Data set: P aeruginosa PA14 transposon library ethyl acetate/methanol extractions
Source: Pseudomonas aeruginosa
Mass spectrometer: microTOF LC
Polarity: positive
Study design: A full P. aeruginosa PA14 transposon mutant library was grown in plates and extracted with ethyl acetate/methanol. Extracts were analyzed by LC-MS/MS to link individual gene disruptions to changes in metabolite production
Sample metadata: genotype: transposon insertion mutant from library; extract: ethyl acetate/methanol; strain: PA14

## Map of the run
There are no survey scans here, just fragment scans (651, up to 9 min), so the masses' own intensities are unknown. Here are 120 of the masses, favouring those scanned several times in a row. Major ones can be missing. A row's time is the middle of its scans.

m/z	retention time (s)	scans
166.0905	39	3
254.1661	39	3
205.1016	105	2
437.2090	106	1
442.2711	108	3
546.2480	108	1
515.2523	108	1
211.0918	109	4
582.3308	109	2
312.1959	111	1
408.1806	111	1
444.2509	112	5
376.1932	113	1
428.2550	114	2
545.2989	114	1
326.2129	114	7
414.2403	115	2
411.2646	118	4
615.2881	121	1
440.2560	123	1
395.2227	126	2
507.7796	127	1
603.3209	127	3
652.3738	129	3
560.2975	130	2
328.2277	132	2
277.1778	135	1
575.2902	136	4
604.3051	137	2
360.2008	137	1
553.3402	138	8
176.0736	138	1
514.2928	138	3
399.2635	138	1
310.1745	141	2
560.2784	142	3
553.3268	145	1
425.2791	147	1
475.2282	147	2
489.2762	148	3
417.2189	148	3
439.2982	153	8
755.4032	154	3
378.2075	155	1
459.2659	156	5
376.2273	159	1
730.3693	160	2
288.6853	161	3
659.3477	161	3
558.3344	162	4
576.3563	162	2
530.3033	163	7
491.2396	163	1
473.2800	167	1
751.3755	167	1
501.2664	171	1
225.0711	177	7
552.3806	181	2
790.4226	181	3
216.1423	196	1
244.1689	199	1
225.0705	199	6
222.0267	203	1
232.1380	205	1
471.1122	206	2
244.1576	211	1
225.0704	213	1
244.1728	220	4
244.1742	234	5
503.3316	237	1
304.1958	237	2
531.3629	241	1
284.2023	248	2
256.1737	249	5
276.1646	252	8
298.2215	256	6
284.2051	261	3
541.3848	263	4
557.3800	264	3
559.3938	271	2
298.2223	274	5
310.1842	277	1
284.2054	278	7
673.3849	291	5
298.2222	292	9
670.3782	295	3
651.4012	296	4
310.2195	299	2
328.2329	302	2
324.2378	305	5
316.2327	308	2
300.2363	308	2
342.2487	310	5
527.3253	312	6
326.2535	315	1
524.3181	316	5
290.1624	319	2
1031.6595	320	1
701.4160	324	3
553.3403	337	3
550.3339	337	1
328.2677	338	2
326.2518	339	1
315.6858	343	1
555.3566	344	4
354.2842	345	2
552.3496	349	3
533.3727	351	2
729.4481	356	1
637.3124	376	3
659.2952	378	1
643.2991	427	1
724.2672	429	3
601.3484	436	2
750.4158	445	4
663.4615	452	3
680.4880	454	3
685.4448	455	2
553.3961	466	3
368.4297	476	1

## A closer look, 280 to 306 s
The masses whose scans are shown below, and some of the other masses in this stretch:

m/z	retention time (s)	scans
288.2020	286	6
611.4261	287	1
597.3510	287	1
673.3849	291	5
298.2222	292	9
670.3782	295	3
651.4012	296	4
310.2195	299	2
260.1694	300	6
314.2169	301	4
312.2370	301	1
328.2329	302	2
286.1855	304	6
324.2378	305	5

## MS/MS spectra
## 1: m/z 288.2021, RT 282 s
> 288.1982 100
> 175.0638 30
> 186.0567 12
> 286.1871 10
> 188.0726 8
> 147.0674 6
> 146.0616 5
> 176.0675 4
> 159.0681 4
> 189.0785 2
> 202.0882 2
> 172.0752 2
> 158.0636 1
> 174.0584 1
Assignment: Reads as magnesium adduct ion (MgC14H29N2ONa+).

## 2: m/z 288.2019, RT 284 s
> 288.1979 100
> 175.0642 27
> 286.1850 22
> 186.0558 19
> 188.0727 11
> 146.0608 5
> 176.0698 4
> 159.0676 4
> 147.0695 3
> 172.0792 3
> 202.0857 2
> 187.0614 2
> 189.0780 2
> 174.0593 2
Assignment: Reads as calcium adduct ion (CaC17H30N+).

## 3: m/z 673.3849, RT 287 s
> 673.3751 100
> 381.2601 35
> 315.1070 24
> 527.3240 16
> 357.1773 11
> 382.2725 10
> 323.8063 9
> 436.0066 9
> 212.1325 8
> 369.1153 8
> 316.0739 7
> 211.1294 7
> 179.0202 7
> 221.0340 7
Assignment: Tentative composition C32H58NaO13+. A better scan would help confirm this.
Fragment ions: 673.3751 C32H58NaO13+ precursor; 357.1773 C14H29O10+; 211.1294 C10H20NaO3+; 179.0202 C5H7O7+
Candidates for C32H58O13 [M+Na]+, with the chance of each: Rha-Rha-C10-C10, CCCCCCCC(CC(=O)O)OC(=O)CC(CCCCCCC)OC1OC(C)C(O)C(O)C1OC1OC(C)C(O)C(O)C1O, p=0.24; CCCCCC(C)C(CC(=O)O)OC(=O)CC(OC1OC(C)C(O)C(O)C1OC1OC(C)C(O)C(O)C1O)C(C)CCCCC, p=0.06; CCCCCCCC(CC(=O)O)OC(=O)CC(CCCCCCC)OC1OC(C)C(O)C(OC2OC(C)C(O)C(O)C2O)C1O, p=0.06; not listed, p=0.64

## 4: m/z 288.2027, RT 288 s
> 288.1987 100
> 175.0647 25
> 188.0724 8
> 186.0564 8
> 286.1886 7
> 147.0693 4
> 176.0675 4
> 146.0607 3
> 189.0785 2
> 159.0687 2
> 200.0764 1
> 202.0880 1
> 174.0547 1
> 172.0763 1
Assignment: Reads as magnesium adduct ion (MgC14H29N2ONa+).

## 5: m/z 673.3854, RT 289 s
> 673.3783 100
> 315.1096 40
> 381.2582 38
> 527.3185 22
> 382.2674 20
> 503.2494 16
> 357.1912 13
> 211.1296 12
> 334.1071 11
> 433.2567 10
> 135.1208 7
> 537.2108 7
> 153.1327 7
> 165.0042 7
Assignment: Tentative composition C32H58NaO13+. A better scan would help confirm this.
Fragment ions: 673.3783 C32H58NaO13+ precursor; 527.3185 C26H48NaO9+ (loss of C6H10O4); 433.2567 C23H38NaO6+; 381.2582 C20H38NaO5+; 315.1096 C14H19O8+; 211.1296 C10H20NaO3+; 165.0042 C4H5O7+
Candidates for C32H58O13 [M+Na]+, with the chance of each: Rha-Rha-C10-C10, CCCCCCCC(CC(=O)O)OC(=O)CC(CCCCCCC)OC1OC(C)C(O)C(O)C1OC1OC(C)C(O)C(O)C1O, p=0.24; CCCCCCCC(CC(=O)O)OC(=O)CC(CCCCCCC)OC1OC(C)C(O)C(OC2OC(C)C(O)C(O)C2O)C1O, p=0.06; CCCCCC(C)C(CC(=O)O)OC(=O)CC(OC1OC(C)C(O)C(O)C1OC1OC(C)C(O)C(O)C1O)C(C)CCCCC, p=0.04; not listed, p=0.66

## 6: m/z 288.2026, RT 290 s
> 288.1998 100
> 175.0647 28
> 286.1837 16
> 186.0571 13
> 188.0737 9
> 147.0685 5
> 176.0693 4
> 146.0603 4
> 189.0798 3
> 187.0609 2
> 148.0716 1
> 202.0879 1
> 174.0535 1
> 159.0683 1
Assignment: Reads as calcium adduct ion (CaC17H30N+).

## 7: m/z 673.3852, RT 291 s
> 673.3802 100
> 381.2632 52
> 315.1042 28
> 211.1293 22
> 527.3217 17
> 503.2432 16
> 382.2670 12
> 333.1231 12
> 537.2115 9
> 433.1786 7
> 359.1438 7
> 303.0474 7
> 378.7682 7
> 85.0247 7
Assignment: Tentative composition C32H58NaO13+. A better scan would help confirm this.
Fragment ions: 673.3802 C32H58NaO13+ precursor; 211.1293 C10H20NaO3+; 85.0247 C2H6NaO2+
Candidates for C32H58O13 [M+Na]+, with the chance of each: Rha-Rha-C10-C10, CCCCCCCC(CC(=O)O)OC(=O)CC(CCCCCCC)OC1OC(C)C(O)C(O)C1OC1OC(C)C(O)C(O)C1O, p=0.29; not listed, p=0.71

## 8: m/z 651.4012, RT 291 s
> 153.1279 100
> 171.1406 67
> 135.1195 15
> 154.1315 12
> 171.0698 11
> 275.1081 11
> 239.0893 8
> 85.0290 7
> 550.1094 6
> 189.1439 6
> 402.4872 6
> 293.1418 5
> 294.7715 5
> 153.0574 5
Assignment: C32H59O13+; most likely C32H58O13 as [M+H]+. No structure assigned. A better scan would help confirm this.
Fragment ions: 293.1418 C16H21O5+; 275.1081 C19H15O2+; 239.0893 C12H15O5+; 153.1279 C10H17O+; 85.0290 C4H5O2+
Candidates for C32H58O13 [M+H]+, with the chance of each: CCCCCCCC(CC(=O)O)OC(=O)CC(CCCCCCC)OC1OC(C)C(O)C(OC2OC(C)C(O)C(O)C2O)C1O, p=0.29; Rha-Rha-C10-C10, CCCCCCCC(CC(=O)O)OC(=O)CC(CCCCCCC)OC1OC(C)C(O)C(O)C1OC1OC(C)C(O)C(O)C1O, p=0.25; CCCCCCCC(CC(=O)O)OC(=O)CC(CCCCCCC)OC1(OC2OC(C)C(O)C(O)C2O)COC(C)C(O)C1O, p=0.03; not listed, p=0.43

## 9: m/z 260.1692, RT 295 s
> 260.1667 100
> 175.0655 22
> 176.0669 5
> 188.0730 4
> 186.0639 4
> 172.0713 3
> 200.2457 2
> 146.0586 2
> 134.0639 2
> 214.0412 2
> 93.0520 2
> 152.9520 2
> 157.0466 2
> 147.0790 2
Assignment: Reads as calcium adduct ion (CaC15H26N+). A better scan would help confirm this.

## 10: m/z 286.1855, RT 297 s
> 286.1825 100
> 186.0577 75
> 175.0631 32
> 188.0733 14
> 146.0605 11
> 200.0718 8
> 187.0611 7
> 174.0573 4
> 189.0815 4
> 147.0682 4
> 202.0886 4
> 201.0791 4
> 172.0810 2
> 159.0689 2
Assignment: Reads as calcium adduct ion (CaC15H29NNa+).

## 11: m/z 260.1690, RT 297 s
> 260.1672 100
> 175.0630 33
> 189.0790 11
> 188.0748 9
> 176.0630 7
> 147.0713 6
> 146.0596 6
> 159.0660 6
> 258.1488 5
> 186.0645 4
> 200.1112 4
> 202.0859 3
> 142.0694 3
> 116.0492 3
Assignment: C16H22NO2+; most likely C16H21NO2 as [M+H]+. No structure assigned.
Fragment ions: 260.1672 C16H22NO2+ precursor; 202.0859 C12H12NO2+ (loss of C4H10); 146.0596 C9H8NO+ (loss of C7H14O); 116.0492 C8H6N+ (loss of C8H16O2)
Candidates for C16H21NO2 [M+H]+, with the chance of each: 2-heptyl-3-hydroxy-4(1H)-Quinolone, CCCCCCCc1nc2ccccc2c(O)c1O, p=0.24; not listed, p=0.76

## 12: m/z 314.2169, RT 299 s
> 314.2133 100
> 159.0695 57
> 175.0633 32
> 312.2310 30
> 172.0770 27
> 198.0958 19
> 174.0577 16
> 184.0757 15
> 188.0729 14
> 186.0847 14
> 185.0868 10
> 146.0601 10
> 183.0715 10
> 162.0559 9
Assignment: C20H28NO2+; most likely C20H27NO2 as [M+H]+. No structure assigned.
Fragment ions: 314.2133 C20H28NO2+ precursor; 184.0757 C12H10NO+ (loss of C8H18O); 172.0770 C11H10NO+ (loss of C9H18O); 162.0559 C9H8NO2+ (loss of C11H20); 146.0601 C9H8NO+ (loss of C11H20O)
Candidates for C20H27NO2 [M+H]+, with the chance of each: 1-hydroxy-2-[(Z)-undec-4-enyl]quinolin-4-one, CCCCCCC=CCCCc1cc(=O)c2ccccc2n1O, p=0.07; 1-methoxy-3-methyl-2-[(E)-non-2-enyl]quinolin-4-one, CCCCCCC=CCc1c(C)c(=O)c2ccccc2n1OC, p=0.05; not listed, p=0.88

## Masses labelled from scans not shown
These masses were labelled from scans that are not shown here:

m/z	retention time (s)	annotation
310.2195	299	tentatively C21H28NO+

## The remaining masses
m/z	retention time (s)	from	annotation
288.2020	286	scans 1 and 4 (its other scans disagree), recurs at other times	probably a magnesium adduct ion (perhaps background, or a peak's tail)
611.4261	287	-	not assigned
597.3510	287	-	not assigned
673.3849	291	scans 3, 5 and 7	tentatively C32H58NaO13+
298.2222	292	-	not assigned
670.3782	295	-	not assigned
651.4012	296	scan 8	probably C32H58O13 [M+H]+
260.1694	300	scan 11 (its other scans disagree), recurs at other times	probably C16H21NO2 [M+H]+ (perhaps background, or a peak's tail)
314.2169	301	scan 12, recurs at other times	probably C20H27NO2 [M+H]+ (perhaps background, or a peak's tail)
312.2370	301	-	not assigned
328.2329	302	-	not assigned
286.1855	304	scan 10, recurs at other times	probably a calcium adduct ion (perhaps background, or a peak's tail)
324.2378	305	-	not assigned